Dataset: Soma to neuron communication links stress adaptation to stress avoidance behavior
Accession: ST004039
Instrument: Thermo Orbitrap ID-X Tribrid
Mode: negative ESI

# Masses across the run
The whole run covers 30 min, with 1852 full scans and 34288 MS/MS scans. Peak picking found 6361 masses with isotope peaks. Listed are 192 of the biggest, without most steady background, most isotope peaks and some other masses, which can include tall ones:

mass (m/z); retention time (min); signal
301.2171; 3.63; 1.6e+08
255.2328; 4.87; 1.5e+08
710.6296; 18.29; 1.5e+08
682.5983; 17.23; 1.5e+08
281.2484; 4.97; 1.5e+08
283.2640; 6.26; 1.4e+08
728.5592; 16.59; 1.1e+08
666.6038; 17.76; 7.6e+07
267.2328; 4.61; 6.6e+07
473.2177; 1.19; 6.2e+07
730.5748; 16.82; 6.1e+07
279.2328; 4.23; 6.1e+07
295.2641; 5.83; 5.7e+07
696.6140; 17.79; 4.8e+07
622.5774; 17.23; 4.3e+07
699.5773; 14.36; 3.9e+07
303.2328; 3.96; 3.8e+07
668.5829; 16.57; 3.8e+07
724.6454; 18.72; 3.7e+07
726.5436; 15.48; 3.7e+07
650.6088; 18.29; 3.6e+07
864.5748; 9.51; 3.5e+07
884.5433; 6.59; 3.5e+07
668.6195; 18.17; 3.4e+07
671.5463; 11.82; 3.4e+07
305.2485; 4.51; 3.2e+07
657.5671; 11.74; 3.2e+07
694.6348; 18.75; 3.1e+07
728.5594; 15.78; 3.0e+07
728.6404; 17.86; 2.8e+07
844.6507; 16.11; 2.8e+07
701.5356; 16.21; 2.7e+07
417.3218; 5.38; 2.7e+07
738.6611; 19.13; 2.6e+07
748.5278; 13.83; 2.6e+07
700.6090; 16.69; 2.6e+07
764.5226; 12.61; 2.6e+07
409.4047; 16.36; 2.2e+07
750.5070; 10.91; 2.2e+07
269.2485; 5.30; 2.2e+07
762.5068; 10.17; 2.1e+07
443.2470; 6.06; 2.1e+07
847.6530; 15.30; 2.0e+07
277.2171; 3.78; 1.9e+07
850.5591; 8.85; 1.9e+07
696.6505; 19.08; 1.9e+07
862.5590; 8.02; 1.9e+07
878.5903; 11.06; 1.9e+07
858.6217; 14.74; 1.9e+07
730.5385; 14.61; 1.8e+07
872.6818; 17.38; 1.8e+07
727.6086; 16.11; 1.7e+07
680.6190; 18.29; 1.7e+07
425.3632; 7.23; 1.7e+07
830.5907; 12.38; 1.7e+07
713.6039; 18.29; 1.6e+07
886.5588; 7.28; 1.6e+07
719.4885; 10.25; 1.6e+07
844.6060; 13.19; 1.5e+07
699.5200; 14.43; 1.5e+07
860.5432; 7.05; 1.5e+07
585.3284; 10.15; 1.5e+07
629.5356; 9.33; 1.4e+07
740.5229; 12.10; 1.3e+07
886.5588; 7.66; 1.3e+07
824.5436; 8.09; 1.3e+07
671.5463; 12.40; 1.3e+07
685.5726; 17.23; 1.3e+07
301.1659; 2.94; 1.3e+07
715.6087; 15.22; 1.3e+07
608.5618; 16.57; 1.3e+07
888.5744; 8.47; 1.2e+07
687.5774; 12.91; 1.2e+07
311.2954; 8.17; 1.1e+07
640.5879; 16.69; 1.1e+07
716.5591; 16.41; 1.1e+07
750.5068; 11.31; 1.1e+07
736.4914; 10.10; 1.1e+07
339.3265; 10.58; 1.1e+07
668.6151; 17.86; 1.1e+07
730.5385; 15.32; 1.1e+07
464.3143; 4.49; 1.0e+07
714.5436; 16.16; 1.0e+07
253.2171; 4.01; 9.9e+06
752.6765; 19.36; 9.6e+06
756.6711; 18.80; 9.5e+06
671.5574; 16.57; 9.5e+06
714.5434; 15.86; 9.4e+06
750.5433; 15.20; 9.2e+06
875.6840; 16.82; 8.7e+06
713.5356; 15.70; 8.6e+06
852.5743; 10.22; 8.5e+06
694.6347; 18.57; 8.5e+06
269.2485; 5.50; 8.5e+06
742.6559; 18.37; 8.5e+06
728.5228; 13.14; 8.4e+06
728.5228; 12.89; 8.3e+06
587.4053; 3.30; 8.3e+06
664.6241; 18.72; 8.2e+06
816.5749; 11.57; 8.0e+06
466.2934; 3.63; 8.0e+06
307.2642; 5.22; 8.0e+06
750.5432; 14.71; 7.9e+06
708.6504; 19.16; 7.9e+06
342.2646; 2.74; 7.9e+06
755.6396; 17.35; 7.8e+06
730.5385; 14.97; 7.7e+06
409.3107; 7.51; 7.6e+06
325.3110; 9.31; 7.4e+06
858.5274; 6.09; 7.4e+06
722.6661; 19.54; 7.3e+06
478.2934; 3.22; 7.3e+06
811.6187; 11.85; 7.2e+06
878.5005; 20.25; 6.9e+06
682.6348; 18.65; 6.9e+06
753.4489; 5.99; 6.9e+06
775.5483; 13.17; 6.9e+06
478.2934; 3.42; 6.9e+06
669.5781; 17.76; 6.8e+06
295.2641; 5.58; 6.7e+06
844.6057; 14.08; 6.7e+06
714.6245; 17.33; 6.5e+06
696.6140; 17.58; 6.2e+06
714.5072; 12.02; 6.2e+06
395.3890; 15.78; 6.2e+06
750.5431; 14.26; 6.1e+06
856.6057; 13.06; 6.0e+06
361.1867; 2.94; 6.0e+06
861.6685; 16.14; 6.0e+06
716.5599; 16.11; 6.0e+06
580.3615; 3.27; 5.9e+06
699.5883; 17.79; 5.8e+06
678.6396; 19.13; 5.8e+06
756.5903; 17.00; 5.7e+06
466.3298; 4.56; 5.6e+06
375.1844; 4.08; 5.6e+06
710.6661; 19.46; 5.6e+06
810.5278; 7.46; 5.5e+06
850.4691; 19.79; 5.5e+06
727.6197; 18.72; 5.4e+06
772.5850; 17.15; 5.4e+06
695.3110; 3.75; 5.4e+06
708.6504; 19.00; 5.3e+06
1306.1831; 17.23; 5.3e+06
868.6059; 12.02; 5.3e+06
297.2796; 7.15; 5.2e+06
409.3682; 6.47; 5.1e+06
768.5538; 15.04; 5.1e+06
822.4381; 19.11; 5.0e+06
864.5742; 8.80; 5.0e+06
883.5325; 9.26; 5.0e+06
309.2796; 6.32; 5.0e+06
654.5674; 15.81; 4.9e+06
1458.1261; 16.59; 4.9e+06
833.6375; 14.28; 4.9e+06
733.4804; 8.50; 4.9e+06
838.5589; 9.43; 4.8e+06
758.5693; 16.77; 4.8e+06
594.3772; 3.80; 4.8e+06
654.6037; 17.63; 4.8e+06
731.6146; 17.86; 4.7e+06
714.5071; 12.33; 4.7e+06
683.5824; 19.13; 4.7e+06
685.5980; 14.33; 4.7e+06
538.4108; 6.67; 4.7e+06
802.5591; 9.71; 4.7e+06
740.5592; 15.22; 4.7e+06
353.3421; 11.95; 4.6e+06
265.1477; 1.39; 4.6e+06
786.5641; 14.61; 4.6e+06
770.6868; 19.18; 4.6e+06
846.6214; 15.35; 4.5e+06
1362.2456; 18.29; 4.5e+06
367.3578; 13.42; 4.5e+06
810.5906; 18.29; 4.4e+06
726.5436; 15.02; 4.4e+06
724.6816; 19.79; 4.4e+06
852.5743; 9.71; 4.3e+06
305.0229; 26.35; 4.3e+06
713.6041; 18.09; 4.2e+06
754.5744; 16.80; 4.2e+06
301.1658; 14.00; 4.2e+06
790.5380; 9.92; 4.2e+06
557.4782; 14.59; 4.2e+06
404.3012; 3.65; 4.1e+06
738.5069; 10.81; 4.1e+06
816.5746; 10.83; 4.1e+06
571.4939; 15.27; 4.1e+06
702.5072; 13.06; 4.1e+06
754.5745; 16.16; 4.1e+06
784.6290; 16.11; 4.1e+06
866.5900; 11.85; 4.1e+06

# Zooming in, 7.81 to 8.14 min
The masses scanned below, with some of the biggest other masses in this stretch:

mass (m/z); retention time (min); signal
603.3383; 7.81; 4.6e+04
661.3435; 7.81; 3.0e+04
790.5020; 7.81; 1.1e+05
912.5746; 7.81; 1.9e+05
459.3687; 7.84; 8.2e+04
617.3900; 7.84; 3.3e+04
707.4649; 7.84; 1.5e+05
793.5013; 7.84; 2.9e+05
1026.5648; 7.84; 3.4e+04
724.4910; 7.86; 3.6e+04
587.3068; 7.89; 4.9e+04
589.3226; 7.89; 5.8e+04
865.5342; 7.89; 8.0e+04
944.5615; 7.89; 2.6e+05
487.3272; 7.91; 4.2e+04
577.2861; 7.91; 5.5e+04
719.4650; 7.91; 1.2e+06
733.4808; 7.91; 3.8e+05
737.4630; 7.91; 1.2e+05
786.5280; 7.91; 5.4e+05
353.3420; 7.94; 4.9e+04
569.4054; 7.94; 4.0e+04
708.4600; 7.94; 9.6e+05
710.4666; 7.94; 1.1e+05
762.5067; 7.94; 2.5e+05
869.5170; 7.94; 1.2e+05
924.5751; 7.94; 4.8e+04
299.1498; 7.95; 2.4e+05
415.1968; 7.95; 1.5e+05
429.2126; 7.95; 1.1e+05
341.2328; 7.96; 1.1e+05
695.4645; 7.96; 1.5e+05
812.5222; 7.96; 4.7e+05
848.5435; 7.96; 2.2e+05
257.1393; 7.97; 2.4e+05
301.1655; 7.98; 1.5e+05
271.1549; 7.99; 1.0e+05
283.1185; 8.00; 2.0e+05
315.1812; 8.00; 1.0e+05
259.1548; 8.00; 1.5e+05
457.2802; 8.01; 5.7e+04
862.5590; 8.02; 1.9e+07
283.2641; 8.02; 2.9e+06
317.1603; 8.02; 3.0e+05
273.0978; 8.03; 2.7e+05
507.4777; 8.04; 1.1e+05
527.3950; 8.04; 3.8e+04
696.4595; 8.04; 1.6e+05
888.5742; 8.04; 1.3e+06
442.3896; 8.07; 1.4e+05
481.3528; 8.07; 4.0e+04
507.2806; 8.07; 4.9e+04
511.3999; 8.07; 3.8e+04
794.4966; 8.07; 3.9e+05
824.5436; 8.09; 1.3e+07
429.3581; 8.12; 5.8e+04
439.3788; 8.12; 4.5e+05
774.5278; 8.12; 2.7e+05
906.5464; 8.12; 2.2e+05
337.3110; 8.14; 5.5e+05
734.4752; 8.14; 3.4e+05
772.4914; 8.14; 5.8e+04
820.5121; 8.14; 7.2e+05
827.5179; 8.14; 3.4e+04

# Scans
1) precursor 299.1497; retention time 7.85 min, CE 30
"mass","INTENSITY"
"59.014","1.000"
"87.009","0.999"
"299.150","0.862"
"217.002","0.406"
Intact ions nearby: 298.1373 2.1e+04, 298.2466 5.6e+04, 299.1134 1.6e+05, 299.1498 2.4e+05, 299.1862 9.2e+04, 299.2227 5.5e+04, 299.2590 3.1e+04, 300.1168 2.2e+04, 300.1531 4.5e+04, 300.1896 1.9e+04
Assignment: The ion is C15H23O6-. A better scan would help confirm this. (p = 0.91) The spectrum may be mixed.
Peaks:
  59.014 = C2H3O2-
  87.009 = C3H3O3-
  299.150 = precursor

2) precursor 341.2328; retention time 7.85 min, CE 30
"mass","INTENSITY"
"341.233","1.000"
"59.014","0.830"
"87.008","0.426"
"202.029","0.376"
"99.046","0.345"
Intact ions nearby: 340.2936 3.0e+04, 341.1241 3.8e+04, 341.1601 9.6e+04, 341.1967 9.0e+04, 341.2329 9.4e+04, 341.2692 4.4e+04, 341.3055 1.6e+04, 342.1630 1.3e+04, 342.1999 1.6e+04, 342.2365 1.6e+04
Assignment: The ion is C19H33O5-. (p = 0.99).
Peaks:
  59.014 = C2H3O2-
  87.008 = C3H3O3-
  341.233 = precursor

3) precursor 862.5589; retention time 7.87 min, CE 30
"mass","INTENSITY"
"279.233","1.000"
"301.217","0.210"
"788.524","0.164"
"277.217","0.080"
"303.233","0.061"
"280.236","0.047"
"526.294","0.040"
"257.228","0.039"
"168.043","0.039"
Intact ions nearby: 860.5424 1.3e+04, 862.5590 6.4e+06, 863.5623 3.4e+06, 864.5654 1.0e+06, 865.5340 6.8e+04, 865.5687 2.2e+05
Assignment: [M+CH3COO]- of PC 18:2_20:5, C46H78NO8P (rule-based lipid annotation). Double-bond positions are not determined.
Peaks:
  277.217 = C18H29O2-
  279.233 = C18H31O2-
  301.217 = C20H29O2-
  303.233 = C20H31O2-
  788.524 = C45H75NO8P- (C3H6O2 lost)

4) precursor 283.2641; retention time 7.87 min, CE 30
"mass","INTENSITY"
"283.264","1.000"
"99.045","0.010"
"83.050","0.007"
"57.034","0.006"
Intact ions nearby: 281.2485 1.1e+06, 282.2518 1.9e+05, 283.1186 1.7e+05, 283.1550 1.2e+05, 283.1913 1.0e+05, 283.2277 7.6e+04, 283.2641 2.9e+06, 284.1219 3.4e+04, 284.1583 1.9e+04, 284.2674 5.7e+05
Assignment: The ion is C18H35O2-. May be an in-source fragment. (p = 0.90).
Peaks:
  57.034 = C3H5O-
  83.050 = C5H7O-
  99.045 = C5H7O2- (C13H28 lost)
  283.264 = precursor

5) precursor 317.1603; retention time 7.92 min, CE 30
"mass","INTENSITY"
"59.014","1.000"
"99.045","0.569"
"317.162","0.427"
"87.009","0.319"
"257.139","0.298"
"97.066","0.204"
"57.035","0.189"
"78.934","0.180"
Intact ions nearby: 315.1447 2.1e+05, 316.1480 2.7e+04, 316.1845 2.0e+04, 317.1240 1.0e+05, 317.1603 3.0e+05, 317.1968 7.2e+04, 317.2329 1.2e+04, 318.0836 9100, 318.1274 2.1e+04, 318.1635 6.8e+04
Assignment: The ion is C15H25O7-. (p = 0.92).
Peaks:
  57.035 = C3H5O-
  59.014 = C2H3O2-
  87.009 = C3H3O3-
  97.066 = C6H9O-
  99.045 = C5H7O2-
  257.139 = C13H21O5- (C2H4O2 lost)
  317.162 = precursor

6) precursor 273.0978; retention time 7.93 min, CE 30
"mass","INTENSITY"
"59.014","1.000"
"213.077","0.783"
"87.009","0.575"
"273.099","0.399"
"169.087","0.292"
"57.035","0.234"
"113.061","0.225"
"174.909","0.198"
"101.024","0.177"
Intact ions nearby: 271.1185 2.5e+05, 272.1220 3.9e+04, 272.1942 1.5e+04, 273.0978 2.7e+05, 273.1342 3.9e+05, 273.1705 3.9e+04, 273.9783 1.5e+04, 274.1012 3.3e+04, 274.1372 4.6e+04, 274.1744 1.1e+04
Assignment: The ion is C12H17O7-. (p = 0.99).
Peaks:
  57.035 = C3H5O-
  59.014 = C2H3O2-
  87.009 = C3H3O3- (C9H14O4 lost)
  101.024 = C4H5O3- (C8H12O4 lost)
  113.061 = C6H9O2- (C6H8O5 lost)
  169.087 = C9H13O3- (C3H4O4 lost)
  213.077 = C10H13O5- (C2H4O2 lost)
  273.099 = precursor

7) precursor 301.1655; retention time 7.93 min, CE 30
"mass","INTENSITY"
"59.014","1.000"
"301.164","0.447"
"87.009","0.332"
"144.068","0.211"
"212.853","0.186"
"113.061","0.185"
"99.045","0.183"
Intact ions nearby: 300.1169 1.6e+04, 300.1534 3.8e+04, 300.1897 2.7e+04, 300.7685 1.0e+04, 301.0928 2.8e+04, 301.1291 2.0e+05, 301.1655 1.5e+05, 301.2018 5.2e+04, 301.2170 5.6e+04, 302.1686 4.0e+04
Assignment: The ion is C15H25O6-. (p = 0.99).
Peaks:
  59.014 = C2H3O2-
  87.009 = C3H3O3-
  99.045 = C5H7O2-
  113.061 = C6H9O2- (C9H16O4 lost)
  301.164 = precursor

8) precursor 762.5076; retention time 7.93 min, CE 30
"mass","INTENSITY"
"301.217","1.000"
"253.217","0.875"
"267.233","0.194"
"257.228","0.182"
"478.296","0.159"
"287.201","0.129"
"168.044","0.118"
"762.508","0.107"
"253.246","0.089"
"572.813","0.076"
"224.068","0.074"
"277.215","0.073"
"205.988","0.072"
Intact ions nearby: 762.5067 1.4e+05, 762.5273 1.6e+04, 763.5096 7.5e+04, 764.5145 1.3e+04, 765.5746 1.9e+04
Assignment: Ion C43H73NO8P-, likely [M-H]- of C43H74NO8P; structure open. (p = 0.98).
Peaks:
  224.068 = C7H15NO5P-
  253.217 = C16H29O2-
  257.228 = C19H29-
  267.233 = C17H31O2-
  301.217 = C20H29O2-
  762.508 = precursor

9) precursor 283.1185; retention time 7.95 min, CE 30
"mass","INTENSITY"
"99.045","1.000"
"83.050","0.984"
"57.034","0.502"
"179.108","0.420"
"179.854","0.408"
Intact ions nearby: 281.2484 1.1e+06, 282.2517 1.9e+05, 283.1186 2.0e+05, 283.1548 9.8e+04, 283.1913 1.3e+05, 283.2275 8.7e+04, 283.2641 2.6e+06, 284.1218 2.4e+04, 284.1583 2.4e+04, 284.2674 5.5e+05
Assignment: The ion is C14H19O6-. (p = 0.98).
Peaks:
  57.034 = C3H5O-
  83.050 = C5H7O-
  99.045 = C5H7O2- (C9H12O4 lost)
  179.108 = C11H15O2- (C3H4O4 lost)

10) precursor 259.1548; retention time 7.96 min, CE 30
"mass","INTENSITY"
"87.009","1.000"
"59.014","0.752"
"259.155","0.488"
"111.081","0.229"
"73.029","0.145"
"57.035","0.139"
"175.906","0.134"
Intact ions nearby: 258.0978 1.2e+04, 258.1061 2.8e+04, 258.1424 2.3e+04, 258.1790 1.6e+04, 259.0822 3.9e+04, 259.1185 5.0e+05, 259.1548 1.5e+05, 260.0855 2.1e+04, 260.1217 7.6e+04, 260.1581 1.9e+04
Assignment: The ion is C13H23O5-. (p = 1.00).
Peaks:
  57.035 = C3H5O-
  59.014 = C2H3O2-
  73.029 = C3H5O2- (C10H18O3 lost)
  87.009 = C3H3O3- (C10H20O2 lost)
  111.081 = C7H11O- (C6H12O4 lost)
  259.155 = precursor

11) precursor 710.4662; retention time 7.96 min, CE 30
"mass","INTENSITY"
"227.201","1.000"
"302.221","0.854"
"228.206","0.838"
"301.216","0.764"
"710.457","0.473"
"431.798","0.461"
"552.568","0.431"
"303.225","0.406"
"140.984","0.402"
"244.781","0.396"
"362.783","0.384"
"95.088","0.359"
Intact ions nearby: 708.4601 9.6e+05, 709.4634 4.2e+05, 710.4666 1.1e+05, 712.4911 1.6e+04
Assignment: Best ion formula, uncertain: C39H67NO8P-. The selected precursor is its M+2 isotope peak.

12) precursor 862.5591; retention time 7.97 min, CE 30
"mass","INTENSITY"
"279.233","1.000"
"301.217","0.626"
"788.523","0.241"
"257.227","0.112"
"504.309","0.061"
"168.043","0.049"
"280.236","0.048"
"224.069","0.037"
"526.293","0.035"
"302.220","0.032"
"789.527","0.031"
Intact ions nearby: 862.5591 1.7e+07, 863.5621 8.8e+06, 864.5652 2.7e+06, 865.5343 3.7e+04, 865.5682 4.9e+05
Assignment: Fragments are those of a phosphatidylcholine. Mass fits PC 18:2_20:5, C46H78NO8P, as [M+CH3COO]-. Double-bond positions are not determined.
Peaks:
  168.043 = C4H11NO4P-
  257.227 = C19H29-
  279.233 = C18H31O2-
  301.217 = C20H29O2-
  504.309 = C25H47NO7P-
  788.523 = C45H75NO8P- (C3H6O2 lost)

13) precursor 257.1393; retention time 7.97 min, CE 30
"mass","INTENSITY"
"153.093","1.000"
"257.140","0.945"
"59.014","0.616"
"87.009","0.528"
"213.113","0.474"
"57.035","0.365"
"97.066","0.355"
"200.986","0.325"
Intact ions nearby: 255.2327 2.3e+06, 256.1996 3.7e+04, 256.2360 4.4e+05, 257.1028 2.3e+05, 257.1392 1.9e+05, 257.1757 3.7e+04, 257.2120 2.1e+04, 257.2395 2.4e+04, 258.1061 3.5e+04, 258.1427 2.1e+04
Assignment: The ion is C13H21O5-. (p = 1.00).
Peaks:
  57.035 = C3H5O-
  59.014 = C2H3O2- (C11H18O3 lost)
  87.009 = C3H3O3- (C10H18O2 lost)
  97.066 = C6H9O- (C7H12O4 lost)
  153.093 = C9H13O2- (C4H8O3 lost)
  213.113 = C11H17O4- (C2H4O lost)
  257.140 = precursor

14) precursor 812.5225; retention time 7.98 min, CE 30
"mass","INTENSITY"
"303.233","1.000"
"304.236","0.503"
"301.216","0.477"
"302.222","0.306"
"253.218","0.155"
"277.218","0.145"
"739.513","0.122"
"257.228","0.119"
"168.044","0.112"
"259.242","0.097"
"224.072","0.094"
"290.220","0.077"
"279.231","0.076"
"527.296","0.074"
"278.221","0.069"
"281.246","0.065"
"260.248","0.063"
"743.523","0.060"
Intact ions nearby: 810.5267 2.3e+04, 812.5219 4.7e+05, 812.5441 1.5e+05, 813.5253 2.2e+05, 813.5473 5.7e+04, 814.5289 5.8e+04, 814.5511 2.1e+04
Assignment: Ion C47H75NO8P-, likely [M-H]- of C47H76NO8P; structure open. (p = 0.94).
Peaks:
  168.044 = C4H11NO4P-
  224.072 = C14H10NO2-
  253.218 = C16H29O2-
  257.228 = C19H29-
  301.216 = C20H29O2-
  303.233 = C20H31O2-
Chance of each structure for C47H76NO8P [M-H]-:
  CCC=CCC=CCC=CCC=CCC=CCCCC(=O)OCC(COP(=O)(O)OCCN(C)C)OC(=O)CCCC=CCC=CCC=CCC=CCCCCC, p=22%
  none of these, p=78%

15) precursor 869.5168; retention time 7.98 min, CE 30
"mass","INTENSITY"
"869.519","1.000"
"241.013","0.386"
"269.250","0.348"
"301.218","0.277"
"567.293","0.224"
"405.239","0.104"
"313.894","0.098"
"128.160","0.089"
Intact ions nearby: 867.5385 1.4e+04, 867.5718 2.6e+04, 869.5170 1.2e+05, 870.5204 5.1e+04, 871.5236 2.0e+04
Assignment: The fragments point to phosphatidylinositol: PI 17:0_20:5, C46H79O13P, [M-H]-. Chain lengths come from the fragments; sn-positions and double-bond positions are open.
Peaks:
  301.218 = C20H29O2-
  567.293 = C26H48O11P-
  869.519 = precursor

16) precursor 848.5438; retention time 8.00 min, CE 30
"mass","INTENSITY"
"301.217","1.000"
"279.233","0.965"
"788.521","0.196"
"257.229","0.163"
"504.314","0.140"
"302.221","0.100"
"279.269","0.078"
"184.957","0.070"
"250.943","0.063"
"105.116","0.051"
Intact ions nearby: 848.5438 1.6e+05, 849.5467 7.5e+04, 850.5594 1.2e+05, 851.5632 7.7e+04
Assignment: Fragments are those of a phosphatidylcholine. Mass fits PC 18:2_20:5, C46H78NO8P, as [M+HCOO]-. Chain lengths come from the fragments; sn-positions and double-bond positions are open.
Peaks:
  279.233 = C18H31O2-
  279.269 = C19H35O-
  301.217 = C20H29O2-
  788.521 = C45H75NO8P- (C2H4O2 lost)

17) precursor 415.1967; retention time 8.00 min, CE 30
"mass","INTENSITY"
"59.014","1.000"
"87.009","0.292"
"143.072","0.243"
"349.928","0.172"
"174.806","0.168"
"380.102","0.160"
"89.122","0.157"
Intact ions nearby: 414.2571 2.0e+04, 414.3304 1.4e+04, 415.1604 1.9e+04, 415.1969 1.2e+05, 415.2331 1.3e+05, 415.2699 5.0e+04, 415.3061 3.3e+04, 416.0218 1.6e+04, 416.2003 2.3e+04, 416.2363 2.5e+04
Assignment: Best ion formula, uncertain: C20H31O9-. (p = 0.71) The spectrum may be mixed.
Peaks:
  59.014 = C2H3O2-
  87.009 = C3H3O3-
  143.072 = C7H11O3-

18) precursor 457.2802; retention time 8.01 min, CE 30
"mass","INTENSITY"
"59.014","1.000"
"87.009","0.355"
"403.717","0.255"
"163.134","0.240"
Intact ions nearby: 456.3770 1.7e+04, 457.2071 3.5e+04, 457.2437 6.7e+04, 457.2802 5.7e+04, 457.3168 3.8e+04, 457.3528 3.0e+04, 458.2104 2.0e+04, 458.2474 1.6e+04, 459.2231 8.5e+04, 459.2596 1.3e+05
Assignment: The ion is C24H41O8-. (p = 0.92).
Peaks:
  59.014 = C2H3O2-
  87.009 = C3H3O3-
  163.134 = C8H19O3-

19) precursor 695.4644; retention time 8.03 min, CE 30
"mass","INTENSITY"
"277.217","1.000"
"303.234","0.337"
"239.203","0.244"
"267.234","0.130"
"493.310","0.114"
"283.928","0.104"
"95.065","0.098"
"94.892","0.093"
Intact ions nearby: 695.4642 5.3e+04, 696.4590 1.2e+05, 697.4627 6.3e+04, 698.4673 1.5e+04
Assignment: [M-H]- of C39H69O8P; a weak lead is CCC=CCC=CCC=CCCCCCCCC(=O)OC(COC(=O)CCCCCCCC=CCCCCCCC)COP(=O)(O)OC or something close to it. (p = 0.52).
Peaks:
  267.234 = C17H31O2-
  277.217 = C18H29O2-
  303.234 = C20H31O2-
  493.310 = C28H46O5P-
Chance of each structure for C39H69O8P [M-H]-:
  CCC=CCC=CCC=CCCCCCCCC(=O)OC(COC(=O)CCCCCCCC=CCCCCCCC)COP(=O)(O)OC, p=23%
  CCCCCC=CCC=CCC=CCCCCC(=O)OCC(COP(=O)(O)OC)OC(=O)CCCCCCCC=CCCCCCCC (in silico), p=5%
  none of these, p=72%

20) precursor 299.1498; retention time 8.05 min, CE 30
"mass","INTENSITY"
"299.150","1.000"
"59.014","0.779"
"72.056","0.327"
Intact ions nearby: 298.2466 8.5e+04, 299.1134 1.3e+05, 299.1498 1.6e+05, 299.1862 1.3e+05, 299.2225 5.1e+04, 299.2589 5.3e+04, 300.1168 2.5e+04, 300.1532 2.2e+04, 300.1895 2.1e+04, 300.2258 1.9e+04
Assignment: The ion is C15H23O6-. A better scan would help confirm this. (p = 0.96) The spectrum may be mixed.
Peaks:
  59.014 = C2H3O2-
  299.150 = precursor

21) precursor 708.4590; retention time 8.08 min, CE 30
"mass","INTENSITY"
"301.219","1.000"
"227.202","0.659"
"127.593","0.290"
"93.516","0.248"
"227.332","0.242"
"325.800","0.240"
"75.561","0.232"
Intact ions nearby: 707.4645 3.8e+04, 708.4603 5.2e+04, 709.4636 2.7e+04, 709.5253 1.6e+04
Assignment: Best ion formula, uncertain: C39H67NO8P-.

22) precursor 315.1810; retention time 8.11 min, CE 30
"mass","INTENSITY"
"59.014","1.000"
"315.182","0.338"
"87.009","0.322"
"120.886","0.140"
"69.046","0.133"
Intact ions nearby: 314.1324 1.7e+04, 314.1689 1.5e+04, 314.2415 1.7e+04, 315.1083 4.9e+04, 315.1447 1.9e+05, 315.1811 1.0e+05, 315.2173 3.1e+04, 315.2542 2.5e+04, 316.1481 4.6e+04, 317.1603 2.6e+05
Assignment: Best ion formula, uncertain: C16H27O6-. (p = 0.84) The spectrum may be mixed.
Peaks:
  59.014 = C2H3O2-
  87.009 = C3H3O3-
  315.182 = precursor

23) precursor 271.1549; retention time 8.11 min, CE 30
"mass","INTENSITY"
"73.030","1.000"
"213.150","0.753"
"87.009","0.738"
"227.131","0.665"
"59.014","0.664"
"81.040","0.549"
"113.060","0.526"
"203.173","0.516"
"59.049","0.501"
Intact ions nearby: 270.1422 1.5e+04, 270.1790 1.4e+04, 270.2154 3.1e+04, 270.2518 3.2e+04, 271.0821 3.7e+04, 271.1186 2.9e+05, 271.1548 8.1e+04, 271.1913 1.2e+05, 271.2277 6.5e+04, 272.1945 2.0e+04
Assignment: Best ion formula, uncertain: C14H23O5-. A better scan would help confirm this. (p = 0.83) The spectrum may be mixed.
Peaks:
  59.014 = C2H3O2-
  73.030 = C3H5O2- (C11H18O3 lost)
  87.009 = C3H3O3- (C11H20O2 lost)
  113.060 = C6H9O2- (C8H14O3 lost)
  213.150 = C12H21O3- (C2H2O2 lost)

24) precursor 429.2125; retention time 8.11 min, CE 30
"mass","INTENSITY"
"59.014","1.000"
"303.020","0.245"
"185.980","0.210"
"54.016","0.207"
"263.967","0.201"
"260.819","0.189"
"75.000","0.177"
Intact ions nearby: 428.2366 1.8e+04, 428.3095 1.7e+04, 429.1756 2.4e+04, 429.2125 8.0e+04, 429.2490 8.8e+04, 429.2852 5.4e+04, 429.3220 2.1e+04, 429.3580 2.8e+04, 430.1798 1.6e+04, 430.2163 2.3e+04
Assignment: The ion is C21H33O9-. A better scan would help confirm this. (p = 0.97) The spectrum may be mixed.
Peaks:
  59.014 = C2H3O2-

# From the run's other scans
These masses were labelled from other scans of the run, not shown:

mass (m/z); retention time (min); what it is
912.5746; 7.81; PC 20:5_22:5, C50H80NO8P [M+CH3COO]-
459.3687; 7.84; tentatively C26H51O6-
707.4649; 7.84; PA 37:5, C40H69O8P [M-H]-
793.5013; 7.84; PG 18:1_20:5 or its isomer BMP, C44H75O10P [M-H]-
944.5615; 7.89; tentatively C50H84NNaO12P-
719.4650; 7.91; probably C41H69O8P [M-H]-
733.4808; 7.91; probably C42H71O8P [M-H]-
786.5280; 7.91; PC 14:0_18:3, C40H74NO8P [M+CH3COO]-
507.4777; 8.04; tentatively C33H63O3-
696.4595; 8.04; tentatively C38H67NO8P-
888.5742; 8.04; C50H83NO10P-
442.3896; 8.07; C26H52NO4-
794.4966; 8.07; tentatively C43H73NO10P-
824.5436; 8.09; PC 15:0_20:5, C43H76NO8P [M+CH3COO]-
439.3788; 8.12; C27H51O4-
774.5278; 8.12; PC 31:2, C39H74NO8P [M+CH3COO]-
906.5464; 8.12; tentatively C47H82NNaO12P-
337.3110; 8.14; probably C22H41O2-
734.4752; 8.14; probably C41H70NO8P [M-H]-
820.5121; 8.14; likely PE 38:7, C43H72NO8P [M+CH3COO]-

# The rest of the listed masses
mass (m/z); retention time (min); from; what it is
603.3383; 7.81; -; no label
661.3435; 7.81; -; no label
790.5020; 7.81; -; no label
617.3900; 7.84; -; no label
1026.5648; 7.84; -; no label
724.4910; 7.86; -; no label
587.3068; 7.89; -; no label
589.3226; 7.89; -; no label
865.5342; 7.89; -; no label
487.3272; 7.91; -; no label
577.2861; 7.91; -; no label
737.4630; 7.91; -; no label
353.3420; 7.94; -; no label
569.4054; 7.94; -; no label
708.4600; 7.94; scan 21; tentatively C39H67NO8P-
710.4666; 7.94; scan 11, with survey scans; probably an isotope peak of 708.4600
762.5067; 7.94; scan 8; probably C43H74NO8P [M-H]-
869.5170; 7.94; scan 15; PI 17:0_20:5, C46H79O13P [M-H]-
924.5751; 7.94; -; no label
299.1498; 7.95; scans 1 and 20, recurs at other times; probably C15H23O6- (the spectrum may be mixed) (perhaps background, or a peak's tail)
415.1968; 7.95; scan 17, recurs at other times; tentatively C20H31O9- (the spectrum may be mixed) (perhaps background, or a peak's tail)
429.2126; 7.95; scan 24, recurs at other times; probably C21H33O9- (the spectrum may be mixed) (perhaps background, or a peak's tail)
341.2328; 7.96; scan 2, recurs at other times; C19H33O5- (perhaps background, or a peak's tail)
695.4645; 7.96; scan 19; tentatively CCC=CCC=CCC=CCCCCCCCC(=O)OC(COC(=O)CCCCCCCC=CCCCCCCC)COP(=O)(O)OC or an isomer, C39H69O8P [M-H]-
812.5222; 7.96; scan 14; probably C47H76NO8P [M-H]-
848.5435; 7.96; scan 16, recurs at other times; PC 18:2_20:5, C46H78NO8P [M+HCOO]- (perhaps background, or a peak's tail)
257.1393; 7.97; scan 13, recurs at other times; C13H21O5- (perhaps background, or a peak's tail)
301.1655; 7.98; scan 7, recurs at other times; C15H25O6- (perhaps background, or a peak's tail)
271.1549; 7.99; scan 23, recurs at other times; tentatively C14H23O5- (the spectrum may be mixed) (perhaps background, or a peak's tail)
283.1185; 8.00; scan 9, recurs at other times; C14H19O6- (perhaps background, or a peak's tail)
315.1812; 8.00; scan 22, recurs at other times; tentatively C16H27O6- (the spectrum may be mixed) (perhaps background, or a peak's tail)
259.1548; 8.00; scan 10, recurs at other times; C13H23O5- (perhaps background, or a peak's tail)
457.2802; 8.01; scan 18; C24H41O8-
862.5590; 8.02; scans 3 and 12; PC 18:2_20:5, C46H78NO8P [M+CH3COO]-
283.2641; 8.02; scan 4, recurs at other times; C18H35O2- (perhaps background, or a peak's tail)
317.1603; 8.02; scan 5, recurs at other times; C15H25O7- (perhaps background, or a peak's tail)
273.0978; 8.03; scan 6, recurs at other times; C12H17O7- (perhaps background, or a peak's tail)
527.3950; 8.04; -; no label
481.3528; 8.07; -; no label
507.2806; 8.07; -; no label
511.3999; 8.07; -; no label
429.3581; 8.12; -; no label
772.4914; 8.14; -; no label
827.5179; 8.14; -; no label